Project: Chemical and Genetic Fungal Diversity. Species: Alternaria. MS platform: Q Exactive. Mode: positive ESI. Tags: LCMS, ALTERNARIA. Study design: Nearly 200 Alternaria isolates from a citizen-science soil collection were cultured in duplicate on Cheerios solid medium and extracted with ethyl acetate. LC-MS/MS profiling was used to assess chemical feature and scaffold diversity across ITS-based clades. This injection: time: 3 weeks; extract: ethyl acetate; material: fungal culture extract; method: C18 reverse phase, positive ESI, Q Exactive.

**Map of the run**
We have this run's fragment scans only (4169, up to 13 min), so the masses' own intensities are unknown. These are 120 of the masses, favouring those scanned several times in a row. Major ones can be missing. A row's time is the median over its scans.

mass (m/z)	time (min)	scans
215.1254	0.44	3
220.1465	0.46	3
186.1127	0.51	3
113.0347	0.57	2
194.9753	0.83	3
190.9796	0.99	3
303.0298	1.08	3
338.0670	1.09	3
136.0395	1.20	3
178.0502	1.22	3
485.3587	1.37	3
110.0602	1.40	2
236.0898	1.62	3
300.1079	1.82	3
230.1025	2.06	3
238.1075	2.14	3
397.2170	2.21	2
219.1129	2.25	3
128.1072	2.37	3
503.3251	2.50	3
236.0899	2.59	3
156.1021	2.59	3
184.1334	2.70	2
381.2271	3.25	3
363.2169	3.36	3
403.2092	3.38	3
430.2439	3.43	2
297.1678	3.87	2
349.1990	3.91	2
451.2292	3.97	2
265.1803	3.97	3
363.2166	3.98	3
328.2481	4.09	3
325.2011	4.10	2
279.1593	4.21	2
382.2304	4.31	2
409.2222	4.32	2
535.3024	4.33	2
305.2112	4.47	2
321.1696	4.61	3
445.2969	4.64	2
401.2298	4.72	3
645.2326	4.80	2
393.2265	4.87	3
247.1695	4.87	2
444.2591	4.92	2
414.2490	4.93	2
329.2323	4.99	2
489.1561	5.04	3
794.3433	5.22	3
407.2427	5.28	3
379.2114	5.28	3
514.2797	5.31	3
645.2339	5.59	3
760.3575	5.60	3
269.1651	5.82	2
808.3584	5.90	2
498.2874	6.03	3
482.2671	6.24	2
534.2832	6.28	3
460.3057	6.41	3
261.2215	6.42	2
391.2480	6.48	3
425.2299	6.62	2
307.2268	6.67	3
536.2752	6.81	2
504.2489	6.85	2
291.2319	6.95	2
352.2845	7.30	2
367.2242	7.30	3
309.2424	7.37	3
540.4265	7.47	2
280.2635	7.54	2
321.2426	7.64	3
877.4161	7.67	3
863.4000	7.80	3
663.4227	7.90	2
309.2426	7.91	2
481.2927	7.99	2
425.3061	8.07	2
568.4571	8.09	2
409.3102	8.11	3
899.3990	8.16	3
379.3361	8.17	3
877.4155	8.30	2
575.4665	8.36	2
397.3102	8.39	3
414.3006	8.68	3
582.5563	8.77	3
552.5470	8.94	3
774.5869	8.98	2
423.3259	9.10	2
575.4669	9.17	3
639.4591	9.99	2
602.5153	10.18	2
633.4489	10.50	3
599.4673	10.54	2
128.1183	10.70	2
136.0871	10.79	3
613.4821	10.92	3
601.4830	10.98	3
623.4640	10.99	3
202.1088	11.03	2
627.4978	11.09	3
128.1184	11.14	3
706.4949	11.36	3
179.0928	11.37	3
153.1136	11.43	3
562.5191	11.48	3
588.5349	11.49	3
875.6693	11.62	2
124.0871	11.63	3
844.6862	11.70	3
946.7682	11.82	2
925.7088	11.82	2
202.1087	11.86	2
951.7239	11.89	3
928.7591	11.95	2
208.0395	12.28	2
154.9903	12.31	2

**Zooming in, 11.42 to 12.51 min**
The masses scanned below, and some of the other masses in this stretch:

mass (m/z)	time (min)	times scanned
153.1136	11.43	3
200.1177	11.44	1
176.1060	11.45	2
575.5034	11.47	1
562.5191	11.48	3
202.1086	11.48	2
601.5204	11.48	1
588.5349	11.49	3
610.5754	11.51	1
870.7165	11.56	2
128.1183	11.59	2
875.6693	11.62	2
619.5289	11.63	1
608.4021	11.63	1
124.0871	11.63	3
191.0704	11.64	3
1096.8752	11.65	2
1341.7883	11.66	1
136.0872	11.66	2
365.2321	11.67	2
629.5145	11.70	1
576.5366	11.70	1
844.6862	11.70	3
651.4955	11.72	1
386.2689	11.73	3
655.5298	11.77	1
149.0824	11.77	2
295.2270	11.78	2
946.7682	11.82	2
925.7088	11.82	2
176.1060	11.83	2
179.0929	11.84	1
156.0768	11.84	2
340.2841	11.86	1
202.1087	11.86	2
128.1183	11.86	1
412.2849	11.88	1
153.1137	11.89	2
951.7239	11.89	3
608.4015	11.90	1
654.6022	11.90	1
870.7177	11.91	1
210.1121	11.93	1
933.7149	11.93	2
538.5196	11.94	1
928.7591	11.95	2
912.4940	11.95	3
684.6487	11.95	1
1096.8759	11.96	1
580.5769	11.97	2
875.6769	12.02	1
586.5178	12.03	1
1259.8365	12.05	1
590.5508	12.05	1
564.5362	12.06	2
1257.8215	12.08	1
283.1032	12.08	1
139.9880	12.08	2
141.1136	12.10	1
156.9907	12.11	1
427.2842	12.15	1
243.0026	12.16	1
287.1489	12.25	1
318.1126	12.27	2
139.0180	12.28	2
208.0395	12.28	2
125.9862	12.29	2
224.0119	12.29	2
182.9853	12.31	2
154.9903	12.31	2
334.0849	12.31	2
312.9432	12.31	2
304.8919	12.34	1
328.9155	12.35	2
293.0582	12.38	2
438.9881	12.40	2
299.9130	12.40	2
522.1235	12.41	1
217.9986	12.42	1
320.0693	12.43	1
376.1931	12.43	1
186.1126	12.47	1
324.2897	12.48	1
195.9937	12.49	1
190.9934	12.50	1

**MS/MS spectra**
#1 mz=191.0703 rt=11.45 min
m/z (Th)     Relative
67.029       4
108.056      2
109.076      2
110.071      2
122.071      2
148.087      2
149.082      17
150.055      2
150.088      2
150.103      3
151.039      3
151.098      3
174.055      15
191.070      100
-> The ion is C11H11O3+. Another ion of the same compound would help confirm this.

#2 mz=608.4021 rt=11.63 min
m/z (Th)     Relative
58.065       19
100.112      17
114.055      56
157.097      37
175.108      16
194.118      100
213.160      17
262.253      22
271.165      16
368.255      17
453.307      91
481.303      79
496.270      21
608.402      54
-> Ion C31H54N5O7+, likely [M+H]+ of C31H53N5O7; structure open. (p = 0.98). Likely class: Peptidomimetics.
Peak assignments:
  58.065 C3H8N+
  100.112 C6H14N+
  114.055 C5H8NO2+
  157.097 C7H13N2O2+
  175.108 C7H15N2O3+
  194.118 C11H16NO2+
  213.160 C11H21N2O2+
  262.253 C18H32N+
  271.165 C13H23N2O4+
  368.255 C19H34N3O4+
  453.307 C23H41N4O5+
  481.303 C24H41N4O6+
  608.402 precursor
Candidates for C31H53N5O7 [M+H]+, with the chance of each:
  7% CCC(C)C1NC(=O)C2CCCN2C(=O)C(C(C)CC)OC(=O)CCNC(=O)C(C)N(C)C(=O)C(C(C)CC)N(C)C1=O
  6% CCC(C)C1N=C(O)C2CCCN2C(=O)C(CC(C)C)OC(=O)CCN=C(O)C(C)N(C)C(=O)C(C(C)CC)N(C)C1=O
  87% other

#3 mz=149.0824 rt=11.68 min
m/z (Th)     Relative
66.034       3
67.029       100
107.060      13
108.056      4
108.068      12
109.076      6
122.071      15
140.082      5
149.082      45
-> Ion C7H9N4+, likely [M+H]+ of C7H8N4; structure open. (p = 0.80).
Peak assignments:
  67.029 C3H3N2+ (C4H6N2 lost)
  107.060 C6H7N2+ (CH2N2 lost)
  108.056 C5H6N3+ (C2H3N lost)
  108.068 C6H8N2+•
  109.076 C6H9N2+ (CN2 lost)
  122.071 C6H8N3+ (HCN lost)
  149.082 precursor
Candidates for C7H8N4 [M+H]+, with the chance of each:
  18% (4,6-Dimethylpyrimidin-2-yl)cyanamide, Cc1cc(C)nc(NC#N)n1
  10% (2,6-dimethylpyrimidin-4-yl)cyanamide, Cc1cc(NC#N)nc(C)n1
  6% 5,7-dimethyl-[1,2,4]triazolo[1,5-a]pyrimidine, Cc1cc(C)n2ncnc2n1
  66% other

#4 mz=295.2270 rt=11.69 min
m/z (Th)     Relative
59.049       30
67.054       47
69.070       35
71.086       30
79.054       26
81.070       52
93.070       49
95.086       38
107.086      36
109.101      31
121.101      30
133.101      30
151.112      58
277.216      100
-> Tentatively the lipid FA 18:3;O (C18H30O3, [M+H]+). (p = 0.56).
Peak assignments:
  59.049 C3H7O+
  67.054 C5H7+
  69.070 C5H9+
  71.086 C5H11+
  79.054 C6H7+
  81.070 C6H9+
  93.070 C7H9+
  95.086 C7H11+
  107.086 C8H11+
  109.101 C8H13+
  133.101 C10H13+
  151.112 C10H15O+
  277.216 C18H29O2+ (H2O lost)

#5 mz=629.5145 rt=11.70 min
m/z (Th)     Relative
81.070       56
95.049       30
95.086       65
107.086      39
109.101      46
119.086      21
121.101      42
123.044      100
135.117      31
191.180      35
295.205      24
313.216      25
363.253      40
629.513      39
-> The ion is C40H69O5+. (p = 0.93).
Peak assignments:
  81.070 C6H9+
  95.049 C6H7O+
  95.086 C7H11+
  107.086 C8H11+
  109.101 C8H13+
  119.086 C9H11+
  123.044 C7H7O2+
  135.117 C10H15+
  191.180 C14H23+
  295.205 C21H27O+
  313.216 C21H29O2+
  363.253 C22H35O4+
  629.513 precursor

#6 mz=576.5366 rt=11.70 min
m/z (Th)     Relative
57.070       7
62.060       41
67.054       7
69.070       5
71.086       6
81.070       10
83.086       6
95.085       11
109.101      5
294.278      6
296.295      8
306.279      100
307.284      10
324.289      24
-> Formula only (level 4): ion C37H70NO3+; adduct uncertain.
Peak assignments:
  57.070 C4H9+
  62.060 C2H8NO+
  67.054 C5H7+
  69.070 C5H9+
  71.086 C5H11+
  81.070 C6H9+
  83.086 C6H11+
  95.085 C7H11+
  109.101 C8H13+
  294.278 C19H36NO+
  296.295 C19H38NO+
  306.279 C20H36NO+
  324.289 C20H38NO2+

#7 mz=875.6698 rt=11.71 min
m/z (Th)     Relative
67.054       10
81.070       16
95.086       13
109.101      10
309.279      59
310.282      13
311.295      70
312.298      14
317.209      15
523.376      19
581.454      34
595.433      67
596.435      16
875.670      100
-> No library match. No formula scored well. By mass alone: 109.101 C8H13+, 95.086 C7H11+, 81.070 C6H9+, 67.054 C5H7+.

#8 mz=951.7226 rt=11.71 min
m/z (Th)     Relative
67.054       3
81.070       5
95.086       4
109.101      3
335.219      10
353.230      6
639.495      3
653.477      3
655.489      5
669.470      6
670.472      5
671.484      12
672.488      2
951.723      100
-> Best ion formula, uncertain: C57H100NaO9+.
Peak assignments:
  67.054 C5H7+
  81.070 C6H9+
  95.086 C7H11+
  109.101 C8H13+
  335.219 C18H32NaO4+
  353.230 C18H34NaO5+
  639.495 C39H68NaO5+
  655.489 C39H68NaO6+
  669.470 C39H66NaO7+
  671.484 C39H68NaO7+
  951.723 precursor

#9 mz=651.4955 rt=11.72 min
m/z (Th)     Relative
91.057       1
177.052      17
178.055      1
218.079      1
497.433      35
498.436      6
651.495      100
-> The ion is C40H68NaO5+. Another ion of the same compound would help confirm this. (p = 0.91).
Peak assignments:
  177.052 C8H10NaO3+
  497.433 C32H58NaO2+
  651.495 precursor

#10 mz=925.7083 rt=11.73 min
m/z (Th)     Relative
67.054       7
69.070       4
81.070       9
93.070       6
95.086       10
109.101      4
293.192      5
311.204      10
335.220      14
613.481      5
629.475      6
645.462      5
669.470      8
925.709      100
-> Best ion formula, uncertain: C55H98NaO9+. (p = 0.57).
Peak assignments:
  67.054 C5H7+
  69.070 C5H9+
  81.070 C6H9+
  93.070 C7H9+
  95.086 C7H11+
  109.101 C8H13+
  335.220 C18H32NaO4+
  613.481 C37H66NaO5+
  629.475 C37H66NaO6+
  669.470 C39H66NaO7+
  925.709 precursor

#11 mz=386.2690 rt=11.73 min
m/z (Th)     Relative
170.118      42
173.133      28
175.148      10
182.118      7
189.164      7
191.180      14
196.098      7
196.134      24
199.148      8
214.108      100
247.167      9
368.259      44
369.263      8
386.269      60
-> Ion C24H36NO3+, likely [M+H]+ of C24H35NO3; structure open. (p = 0.91).
Peak assignments:
  170.118 C9H16NO2+
  173.133 C13H17+
  175.148 C13H19+
  182.118 C10H16NO2+
  189.164 C14H21+
  191.180 C14H23+
  196.098 C10H14NO3+
  196.134 C11H18NO2+
  199.148 C15H19+
  368.259 C24H34NO2+ (H2O lost)
  386.269 precursor

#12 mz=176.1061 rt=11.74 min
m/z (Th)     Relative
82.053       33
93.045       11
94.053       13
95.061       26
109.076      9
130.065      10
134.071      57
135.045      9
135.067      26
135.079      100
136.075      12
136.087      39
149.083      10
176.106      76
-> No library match. No formula scored well. Losses from the precursor: C2H6O to 130.065. By mass alone: 149.083 C7H9N4+, 136.087 C7H10N3+, 135.067 C6H7N4+, 134.071 C7H8N3+, 130.065 C9H8N+, 109.076 C6H9N2+.

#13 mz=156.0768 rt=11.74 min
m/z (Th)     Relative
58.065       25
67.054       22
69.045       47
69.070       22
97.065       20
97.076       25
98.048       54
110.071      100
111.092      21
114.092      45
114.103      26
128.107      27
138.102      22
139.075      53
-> Likely histidine, NC(Cc1c[nH]cn1)C(=O)O (C6H9N3O2, [M+H]+). (p = 0.73).
Peak assignments:
  58.065 C3H8N+ (C3H2N2O2 lost)
  67.054 C5H7+ (CH3N3O2 lost)
  69.045 C3H5N2+ (C3H5NO2 lost)
  69.070 C5H9+ (CHN3O2 lost)
  97.076 C5H9N2+ (CHNO2 lost)
  110.071 C5H8N3+ histidine immonium
  139.075 C6H9N3O+•
Candidates for C6H9N3O2 [M+H]+, with the chance of each:
  73% histidine, NC(Cc1c[nH]cn1)C(=O)O
  27% other

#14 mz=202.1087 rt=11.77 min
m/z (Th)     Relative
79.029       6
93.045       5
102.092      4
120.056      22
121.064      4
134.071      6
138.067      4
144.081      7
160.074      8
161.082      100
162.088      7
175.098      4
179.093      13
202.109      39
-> The ion is C10H12N5+. (p = 0.99).
Peak assignments:
  79.029 C4H3N2+
  93.045 C5H5N2+
  120.056 C6H6N3+ (C4H6N2 lost)
  134.071 C7H8N3+ (C3H4N2 lost)
  161.082 C8H9N4+ (C2H3N lost)
  202.109 precursor

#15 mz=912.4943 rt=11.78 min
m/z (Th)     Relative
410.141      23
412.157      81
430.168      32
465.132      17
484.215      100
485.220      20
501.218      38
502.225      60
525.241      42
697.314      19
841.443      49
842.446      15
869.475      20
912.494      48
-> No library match. No formula scored well.

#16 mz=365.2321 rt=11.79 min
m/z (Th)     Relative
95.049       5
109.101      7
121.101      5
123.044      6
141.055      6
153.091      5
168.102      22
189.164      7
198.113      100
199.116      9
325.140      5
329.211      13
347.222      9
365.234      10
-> Ion C21H33O5+, likely [M+H]+ of C21H32O5; structure open. Some main peaks are unassigned, so the spectrum may be mixed.

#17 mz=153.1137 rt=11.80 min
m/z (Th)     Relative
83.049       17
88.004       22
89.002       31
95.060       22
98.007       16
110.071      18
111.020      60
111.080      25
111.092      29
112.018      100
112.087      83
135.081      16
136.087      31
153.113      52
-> The ion is C7H13N4+.

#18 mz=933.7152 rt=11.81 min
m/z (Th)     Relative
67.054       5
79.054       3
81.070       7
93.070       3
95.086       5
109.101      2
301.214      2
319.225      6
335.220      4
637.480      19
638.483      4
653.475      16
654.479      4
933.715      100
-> Best ion formula, uncertain: C57H98NaO8+.
Peak assignments:
  67.054 C5H7+
  79.054 C6H7+
  81.070 C6H9+
  93.070 C7H9+
  95.086 C7H11+
  109.101 C8H13+
  301.214 C18H30NaO2+
  319.225 C18H32NaO3+
  335.220 C18H32NaO4+
  637.480 C39H66NaO5+
  653.475 C39H66NaO6+
  933.715 precursor

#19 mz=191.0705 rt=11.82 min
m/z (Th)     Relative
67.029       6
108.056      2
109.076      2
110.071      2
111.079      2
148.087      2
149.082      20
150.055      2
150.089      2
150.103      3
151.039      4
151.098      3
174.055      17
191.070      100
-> Best ion formula, uncertain: C11H11O3+. Another ion of the same compound would help confirm this.

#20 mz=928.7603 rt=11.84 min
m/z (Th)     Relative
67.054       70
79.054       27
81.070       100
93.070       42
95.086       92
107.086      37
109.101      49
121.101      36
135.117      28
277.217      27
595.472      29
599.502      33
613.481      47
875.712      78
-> Best ion formula, uncertain: C57H102NO8+.
Peak assignments:
  67.054 C5H7+
  79.054 C6H7+
  81.070 C6H9+
  93.070 C7H9+
  95.086 C7H11+
  107.086 C8H11+
  109.101 C8H13+
  135.117 C10H15+
  277.217 C18H29O2+
  595.472 C39H63O4+
  599.502 C39H67O4+
  613.481 C39H65O5+
  875.712 C57H95O6+ (2 H2O + NH3 lost)

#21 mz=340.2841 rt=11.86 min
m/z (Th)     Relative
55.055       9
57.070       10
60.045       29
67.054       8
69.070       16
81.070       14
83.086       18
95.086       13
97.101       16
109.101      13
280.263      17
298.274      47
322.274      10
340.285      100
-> The ion is C20H38NO3+. (p = 1.00).
Peak assignments:
  55.055 C4H7+
  57.070 C4H9+
  60.045 C2H6NO+
  67.054 C5H7+
  69.070 C5H9+
  81.070 C6H9+
  83.086 C6H11+
  95.086 C7H11+
  97.101 C7H13+
  109.101 C8H13+
  280.263 C18H34NO+ (C2H4O2 lost)
  298.274 C18H36NO2+ (C2H2O lost)
  322.274 C20H36NO2+ (H2O lost)
  340.285 precursor

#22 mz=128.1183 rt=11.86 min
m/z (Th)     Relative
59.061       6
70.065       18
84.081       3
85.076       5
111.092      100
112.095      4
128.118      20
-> The ion is C6H14N3+. (p = 1.00).
Peak assignments:
  59.061 C2H7N2+ (C4H7N lost)
  70.065 C4H8N+ (C2H6N2 lost)
  85.076 C4H9N2+ (C2H5N lost)
  111.092 C6H11N2+ (NH3 lost)
  128.118 precursor
Candidates for C6H13N3 [M+H]+, with the chance of each:
  12% (2-methyl-1,4,5,6-tetrahydropyrimidin-6-yl)methanamine, CC1=NCCC(CN)N1
  6% 3-(3-aminopropylamino)propanenitrile, N#CCCNCCCN
  82% other

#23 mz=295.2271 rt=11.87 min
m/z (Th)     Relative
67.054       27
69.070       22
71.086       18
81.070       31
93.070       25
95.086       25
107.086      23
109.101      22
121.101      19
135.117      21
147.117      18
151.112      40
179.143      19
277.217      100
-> Tentatively the lipid FA 18:3;O (C18H30O3, [M+H]+). (p = 0.56).
Peak assignments:
  67.054 C5H7+
  69.070 C5H9+
  71.086 C5H11+
  81.070 C6H9+
  93.070 C7H9+
  95.086 C7H11+
  107.086 C8H11+
  109.101 C8H13+
  135.117 C10H15+
  147.117 C11H15+
  151.112 C10H15O+
  179.143 C12H19O+
  277.217 C18H29O2+ (H2O lost)

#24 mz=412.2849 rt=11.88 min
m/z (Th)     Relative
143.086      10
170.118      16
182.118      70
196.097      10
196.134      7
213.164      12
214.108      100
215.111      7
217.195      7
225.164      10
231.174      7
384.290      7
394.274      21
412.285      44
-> The ion is C26H38NO3+. (p = 0.99).
Peak assignments:
  143.086 C11H11+
  170.118 C9H16NO2+
  182.118 C10H16NO2+
  196.097 C10H14NO3+
  196.134 C11H18NO2+
  213.164 C16H21+
  217.195 C16H25+
  225.164 C17H21+
  231.174 C16H23O+
  384.290 C25H38NO2+ (CO lost)
  394.274 C26H36NO2+ (H2O lost)
  412.285 precursor

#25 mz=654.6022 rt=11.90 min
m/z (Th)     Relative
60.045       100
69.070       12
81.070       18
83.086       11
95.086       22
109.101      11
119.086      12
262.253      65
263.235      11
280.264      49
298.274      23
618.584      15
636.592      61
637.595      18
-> Ion C40H80NO5+, likely [M+H]+ of C40H79NO5; structure open. (p = 0.98). Likely class: Sphingolipids.
Peak assignments:
  60.045 C2H6NO+
  69.070 C5H9+
  81.070 C6H9+
  83.086 C6H11+
  95.086 C7H11+
  109.101 C8H13+
  119.086 C9H11+
  262.253 C18H32N+
  280.264 C18H34NO+
  298.274 C18H36NO2+
  618.584 C40H76NO3+ (2 H2O lost)
  636.592 C40H78NO4+ (H2O lost)

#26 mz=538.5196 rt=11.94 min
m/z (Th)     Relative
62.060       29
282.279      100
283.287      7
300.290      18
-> Ion C34H68NO3+, likely [M+H]+ of C34H67NO3; structure open. (p = 0.96). Likely class: Fatty Acyls.
Peak assignments:
  62.060 C2H8NO+
  282.279 C18H36NO+
  300.290 C18H38NO2+
Candidates for C34H67NO3 [M+H]+, with the chance of each:
  16% 2-(hexadecanoylamino)ethyl hexadecanoate, CCCCCCCCCCCCCCCC(=O)NCCOC(=O)CCCCCCCCCCCCCCC
  16% N-hexadecanoyl-N-(2-hydroxyethyl)hexadecanamide, CCCCCCCCCCCCCCCC(=O)N(CCO)C(=O)CCCCCCCCCCCCCCC
  4% 2-(2-heptylnonanoylamino)ethyl 2-hexyldecanoate, CCCCCCCCC(CCCCCC)C(=O)OCCNC(=O)C(CCCCCCC)CCCCCCC
  64% other

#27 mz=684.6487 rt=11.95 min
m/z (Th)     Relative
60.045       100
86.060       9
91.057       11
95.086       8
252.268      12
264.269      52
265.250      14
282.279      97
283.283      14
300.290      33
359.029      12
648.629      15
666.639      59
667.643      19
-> The ion is C42H86NO5+. (p = 1.00). Likely class: Sphingolipids.
Peak assignments:
  60.045 C2H6NO+
  86.060 C4H8NO+
  95.086 C7H11+
  252.268 C17H34N+
  264.269 C18H34N+
  282.279 C18H36NO+
  300.290 C18H38NO2+
  648.629 C42H82NO3+ (2 H2O lost)
  666.639 C42H84NO4+ (H2O lost)

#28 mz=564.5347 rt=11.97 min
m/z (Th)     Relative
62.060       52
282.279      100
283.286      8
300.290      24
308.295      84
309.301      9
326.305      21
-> Ion C36H70NO3+, likely [M+H]+ of C36H69NO3; structure open. (p = 0.92). Likely class: Fatty Acyls.
Peak assignments:
  62.060 C2H8NO+
  282.279 C18H36NO+
  300.290 C18H38NO2+
  308.295 C20H38NO+
  326.305 C20H40NO2+
Candidates for C36H69NO3 [M+H]+, with the chance of each:
  19% N-hexadecanoyl-N-(2-hydroxyethyl)octadec-9-enamide, CCCCCCCCC=CCCCCCCCC(=O)N(CCO)C(=O)CCCCCCCCCCCCCCC
  10% CCCCCCCCC=CCCCCCCCC(=O)NCCOC(=O)CCCCCCCCCCCCCCC (in silico)
  7% CCCCCCCCC=CCCCCCCCC(=O)OCCNC(=O)CCCCCCCCCCCCCCC (in silico)
  64% other

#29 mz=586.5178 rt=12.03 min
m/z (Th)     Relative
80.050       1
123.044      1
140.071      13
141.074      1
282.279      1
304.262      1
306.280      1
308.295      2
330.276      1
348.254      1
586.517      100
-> Comes out with scan 28, and the two masses fit one molecule, C36H69NO3, as [M+H]+ there and [M+Na]+ here. That would make the ion C36H69NNaO3+.
Peak assignments:
  80.050 C5H6N+
  123.044 C7H7O2+
  140.071 C7H10NO2+
  282.279 C18H36NO+
  304.262 C18H35NNaO+
  308.295 C20H38NO+
  330.276 C20H37NNaO+
  586.517 precursor

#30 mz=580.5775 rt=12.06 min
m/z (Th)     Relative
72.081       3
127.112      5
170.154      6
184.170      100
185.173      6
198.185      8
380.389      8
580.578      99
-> Ion C36H74N3O2+, likely [M+H]+ of C36H73N3O2; structure open. (p = 0.86).
Peak assignments:
  127.112 C8H15O+
  170.154 C10H20NO+
  184.170 C11H22NO+
  198.185 C12H24NO+
  380.389 C25H50NO+
  580.578 precursor

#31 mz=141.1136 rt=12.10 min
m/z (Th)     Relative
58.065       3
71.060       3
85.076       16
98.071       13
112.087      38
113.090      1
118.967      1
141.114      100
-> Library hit: Methenamine; C6H12N4; [M+H]+; C1N2CN3CN1CN(C2)C3. Compound class: Organoheterocyclic compounds / Triazinanes.
Peak assignments:
  58.065 C3H8N+ (C3H5N3 lost)
  71.060 C3H7N2+ (C3H6N2 lost)
  85.076 C4H9N2+ (C2H4N2 lost)
  98.071 C4H8N3+ (C2H5N lost)
  112.087 C5H10N3+ (CH3N lost)
  141.114 precursor

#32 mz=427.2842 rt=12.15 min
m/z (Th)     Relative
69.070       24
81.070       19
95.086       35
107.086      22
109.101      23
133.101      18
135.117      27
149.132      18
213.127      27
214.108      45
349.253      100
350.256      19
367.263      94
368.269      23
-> The ion is C27H39O4+. (p = 1.00).
Peak assignments:
  69.070 C5H9+
  81.070 C6H9+
  95.086 C7H11+
  107.086 C8H11+
  109.101 C8H13+
  133.101 C10H13+
  135.117 C10H15+
  149.132 C11H17+
  213.127 C15H17O+
  349.253 C25H33O+ (C2H6O3 lost)
  367.263 C25H35O2+ (C2H4O2 lost)

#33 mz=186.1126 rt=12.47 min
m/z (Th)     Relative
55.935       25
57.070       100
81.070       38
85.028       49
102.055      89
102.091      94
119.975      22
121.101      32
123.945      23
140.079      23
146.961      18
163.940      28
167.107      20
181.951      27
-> Ion C9H16NO3+, likely [M+H]+ of C9H15NO3; structure open. (p = 0.96).
Peak assignments:
  57.070 C4H9+
  81.070 C6H9+
  85.028 C4H5O2+
  102.055 C4H8NO2+ (C5H8O lost)
  102.091 C5H12NO+ (C4H4O2 lost)
Candidates for C9H15NO3 [M+H]+, with the chance of each:
  4% 2-methyl-N-(3-oxobutanoyl)butanamide, CCC(C)C(=O)NC(=O)CC(C)=O
  3% N-(3-oxobutanoyl)pentanamide, CCCCC(=O)NC(=O)CC(C)=O
  3% CC(=O)CC(=O)NC(=O)CC(C)C (in silico)
  90% other

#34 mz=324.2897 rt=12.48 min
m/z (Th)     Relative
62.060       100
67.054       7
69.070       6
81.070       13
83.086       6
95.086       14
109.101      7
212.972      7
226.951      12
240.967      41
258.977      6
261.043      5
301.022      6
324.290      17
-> Level 3: NAE 18:2 | C20H37NO2 | [M+H]+.
Peak assignments:
  62.060 C2H8NO+
  67.054 C5H7+
  69.070 C5H9+
  81.070 C6H9+
  83.086 C6H11+
  95.086 C7H11+
  109.101 C8H13+
  324.290 precursor

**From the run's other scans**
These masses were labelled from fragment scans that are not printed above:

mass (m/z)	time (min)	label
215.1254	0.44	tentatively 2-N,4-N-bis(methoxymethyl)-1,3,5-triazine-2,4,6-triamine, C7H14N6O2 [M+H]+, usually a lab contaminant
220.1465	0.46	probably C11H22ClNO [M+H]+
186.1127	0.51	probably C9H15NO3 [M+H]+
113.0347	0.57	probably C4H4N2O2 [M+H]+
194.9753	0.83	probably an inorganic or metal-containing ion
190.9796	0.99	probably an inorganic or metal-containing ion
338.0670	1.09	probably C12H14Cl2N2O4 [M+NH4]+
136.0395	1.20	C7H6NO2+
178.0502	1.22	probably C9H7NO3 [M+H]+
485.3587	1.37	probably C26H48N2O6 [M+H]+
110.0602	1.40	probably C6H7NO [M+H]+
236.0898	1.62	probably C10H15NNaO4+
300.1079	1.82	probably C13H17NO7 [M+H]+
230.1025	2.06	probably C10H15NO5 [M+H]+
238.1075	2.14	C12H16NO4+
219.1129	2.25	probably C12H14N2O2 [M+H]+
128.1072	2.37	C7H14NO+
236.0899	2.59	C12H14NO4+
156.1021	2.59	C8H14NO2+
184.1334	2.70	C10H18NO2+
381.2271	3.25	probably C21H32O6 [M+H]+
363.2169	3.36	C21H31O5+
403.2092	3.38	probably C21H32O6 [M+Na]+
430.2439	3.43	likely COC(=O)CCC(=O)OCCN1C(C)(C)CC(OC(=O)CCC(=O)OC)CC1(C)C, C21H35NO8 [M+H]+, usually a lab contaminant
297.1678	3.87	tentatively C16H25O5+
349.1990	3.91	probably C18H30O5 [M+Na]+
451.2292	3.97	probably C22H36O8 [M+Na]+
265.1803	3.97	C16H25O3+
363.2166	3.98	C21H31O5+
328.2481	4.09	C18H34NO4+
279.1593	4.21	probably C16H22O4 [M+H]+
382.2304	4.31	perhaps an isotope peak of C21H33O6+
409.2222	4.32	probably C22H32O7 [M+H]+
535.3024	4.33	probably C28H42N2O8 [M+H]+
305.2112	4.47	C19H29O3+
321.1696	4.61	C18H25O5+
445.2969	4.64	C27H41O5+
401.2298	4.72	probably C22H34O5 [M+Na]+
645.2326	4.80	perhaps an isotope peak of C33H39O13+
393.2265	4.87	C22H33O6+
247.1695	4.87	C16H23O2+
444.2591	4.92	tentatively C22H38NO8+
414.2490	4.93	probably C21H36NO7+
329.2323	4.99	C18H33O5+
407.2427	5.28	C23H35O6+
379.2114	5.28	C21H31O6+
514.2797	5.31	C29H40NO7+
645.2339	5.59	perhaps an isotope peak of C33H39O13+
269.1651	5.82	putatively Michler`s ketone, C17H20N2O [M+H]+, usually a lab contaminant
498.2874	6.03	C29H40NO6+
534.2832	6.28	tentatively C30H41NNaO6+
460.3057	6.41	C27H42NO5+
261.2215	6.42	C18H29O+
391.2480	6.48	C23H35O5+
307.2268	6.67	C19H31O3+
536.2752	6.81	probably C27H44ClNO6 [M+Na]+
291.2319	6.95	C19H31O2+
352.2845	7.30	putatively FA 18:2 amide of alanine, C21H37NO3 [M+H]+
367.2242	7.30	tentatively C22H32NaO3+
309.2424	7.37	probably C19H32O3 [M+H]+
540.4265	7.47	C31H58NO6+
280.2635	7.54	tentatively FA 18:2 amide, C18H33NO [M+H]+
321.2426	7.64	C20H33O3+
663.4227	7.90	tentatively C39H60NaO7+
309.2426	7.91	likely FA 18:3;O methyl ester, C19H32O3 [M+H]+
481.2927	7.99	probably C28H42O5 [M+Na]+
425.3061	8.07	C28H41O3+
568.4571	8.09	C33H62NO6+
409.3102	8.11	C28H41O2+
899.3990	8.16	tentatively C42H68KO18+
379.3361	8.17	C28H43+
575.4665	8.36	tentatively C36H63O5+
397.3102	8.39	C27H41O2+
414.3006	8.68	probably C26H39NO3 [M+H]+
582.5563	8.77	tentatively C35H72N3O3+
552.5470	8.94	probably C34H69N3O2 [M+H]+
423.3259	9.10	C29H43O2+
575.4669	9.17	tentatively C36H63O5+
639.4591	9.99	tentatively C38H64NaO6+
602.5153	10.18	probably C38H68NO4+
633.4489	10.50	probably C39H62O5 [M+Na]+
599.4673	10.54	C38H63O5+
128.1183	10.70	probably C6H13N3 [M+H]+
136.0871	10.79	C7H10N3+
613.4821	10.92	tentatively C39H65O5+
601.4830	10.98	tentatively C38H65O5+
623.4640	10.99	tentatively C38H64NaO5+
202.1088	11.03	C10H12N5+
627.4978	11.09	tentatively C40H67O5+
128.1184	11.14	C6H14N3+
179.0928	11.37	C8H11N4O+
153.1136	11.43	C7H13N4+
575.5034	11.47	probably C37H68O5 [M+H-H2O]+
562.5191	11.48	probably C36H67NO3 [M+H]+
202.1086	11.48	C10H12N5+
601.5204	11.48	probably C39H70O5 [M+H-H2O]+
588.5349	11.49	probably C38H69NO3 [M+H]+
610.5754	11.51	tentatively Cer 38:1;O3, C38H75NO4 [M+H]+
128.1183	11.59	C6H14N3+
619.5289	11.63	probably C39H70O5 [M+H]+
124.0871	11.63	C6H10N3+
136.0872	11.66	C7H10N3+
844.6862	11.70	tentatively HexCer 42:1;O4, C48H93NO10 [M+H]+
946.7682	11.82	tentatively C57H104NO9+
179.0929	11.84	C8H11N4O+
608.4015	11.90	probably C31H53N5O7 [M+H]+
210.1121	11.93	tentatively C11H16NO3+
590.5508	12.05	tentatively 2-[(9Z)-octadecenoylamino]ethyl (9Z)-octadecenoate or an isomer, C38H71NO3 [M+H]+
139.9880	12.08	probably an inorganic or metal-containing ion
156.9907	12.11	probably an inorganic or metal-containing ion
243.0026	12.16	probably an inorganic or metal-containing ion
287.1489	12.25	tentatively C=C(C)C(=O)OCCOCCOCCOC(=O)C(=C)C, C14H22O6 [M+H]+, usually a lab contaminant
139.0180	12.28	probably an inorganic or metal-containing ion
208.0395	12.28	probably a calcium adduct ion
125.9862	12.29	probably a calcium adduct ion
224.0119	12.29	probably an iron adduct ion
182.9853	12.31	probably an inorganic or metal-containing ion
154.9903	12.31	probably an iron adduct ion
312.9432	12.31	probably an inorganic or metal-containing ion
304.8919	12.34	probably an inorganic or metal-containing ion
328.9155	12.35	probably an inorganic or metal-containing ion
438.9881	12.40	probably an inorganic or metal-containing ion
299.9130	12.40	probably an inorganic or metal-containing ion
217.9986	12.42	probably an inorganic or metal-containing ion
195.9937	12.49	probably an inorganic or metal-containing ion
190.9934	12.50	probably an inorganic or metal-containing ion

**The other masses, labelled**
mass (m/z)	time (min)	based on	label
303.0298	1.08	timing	probably [M+H-H2O]+ of the molecule that gives 338.0670 (C12H14Cl2N2O4)
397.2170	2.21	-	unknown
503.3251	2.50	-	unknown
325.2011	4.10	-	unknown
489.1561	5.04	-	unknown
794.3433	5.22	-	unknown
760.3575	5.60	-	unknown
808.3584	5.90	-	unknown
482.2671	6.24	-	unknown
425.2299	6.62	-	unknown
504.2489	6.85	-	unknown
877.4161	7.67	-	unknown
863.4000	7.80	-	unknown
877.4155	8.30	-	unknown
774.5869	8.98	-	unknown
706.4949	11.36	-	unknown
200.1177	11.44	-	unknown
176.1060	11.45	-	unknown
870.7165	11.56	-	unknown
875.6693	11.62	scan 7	unknown
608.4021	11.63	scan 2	probably C31H53N5O7 [M+H]+
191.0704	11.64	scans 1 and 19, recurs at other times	probably C11H11O3+ (perhaps background, or a peak's tail)
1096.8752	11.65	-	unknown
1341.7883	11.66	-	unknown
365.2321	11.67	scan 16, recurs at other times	probably C21H32O5 [M+H]+ (the spectrum may be mixed) (perhaps background, or a peak's tail)
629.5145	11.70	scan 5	C40H69O5+
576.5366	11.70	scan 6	C37H70NO3+
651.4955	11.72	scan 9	probably C40H68NaO5+
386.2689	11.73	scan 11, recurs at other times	probably C24H35NO3 [M+H]+ (perhaps background, or a peak's tail)
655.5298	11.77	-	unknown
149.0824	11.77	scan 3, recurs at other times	probably C7H8N4 [M+H]+ (perhaps background, or a peak's tail)
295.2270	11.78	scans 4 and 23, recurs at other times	tentatively FA 18:3;O, C18H30O3 [M+H]+ (perhaps background, or a peak's tail)
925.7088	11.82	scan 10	tentatively C55H98NaO9+
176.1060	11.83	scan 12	unknown
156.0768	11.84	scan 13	likely histidine, C6H9N3O2 [M+H]+
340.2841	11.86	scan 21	C20H38NO3+
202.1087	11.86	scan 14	C10H12N5+
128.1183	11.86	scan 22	C6H14N3+
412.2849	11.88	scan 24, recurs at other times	C26H38NO3+ (perhaps background, or a peak's tail)
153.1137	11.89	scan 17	probably C7H13N4+
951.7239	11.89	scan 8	tentatively C57H100NaO9+
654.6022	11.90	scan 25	probably C40H79NO5 [M+H]+
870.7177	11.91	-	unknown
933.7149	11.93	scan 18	tentatively C57H98NaO8+
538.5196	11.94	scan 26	probably C34H67NO3 [M+H]+
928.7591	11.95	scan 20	tentatively C57H102NO8+
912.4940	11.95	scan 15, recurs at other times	unknown (perhaps background, or a peak's tail)
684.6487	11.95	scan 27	C42H86NO5+
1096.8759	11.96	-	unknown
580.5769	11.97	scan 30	probably C36H73N3O2 [M+H]+
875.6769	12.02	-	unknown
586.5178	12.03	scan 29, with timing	probably [M+Na]+ of the molecule that gives 564.5362 (C36H69NO3)
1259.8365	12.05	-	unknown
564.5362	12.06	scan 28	probably C36H69NO3 [M+H]+
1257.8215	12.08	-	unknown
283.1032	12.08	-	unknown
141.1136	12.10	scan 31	putatively Methenamine, C6H12N4 [M+H]+, usually a lab contaminant
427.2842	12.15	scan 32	C27H39O4+
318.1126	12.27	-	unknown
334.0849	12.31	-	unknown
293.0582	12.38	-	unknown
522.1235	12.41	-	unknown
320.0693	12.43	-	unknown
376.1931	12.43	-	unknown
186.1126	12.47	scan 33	probably C9H15NO3 [M+H]+
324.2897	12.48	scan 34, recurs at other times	NAE 18:2, C20H37NO2 [M+H]+ (perhaps background, or a peak's tail)

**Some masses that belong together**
- At 1.09 min, 2 masses probably come from one molecule, C12H14Cl2N2O4: 338.0670 [M+NH4]+ and 303.0298 [M+H-H2O]+.
- At 12.06 min, 2 masses probably come from one molecule, C36H69NO3: 564.5362 [M+H]+ and 586.5178 [M+Na]+.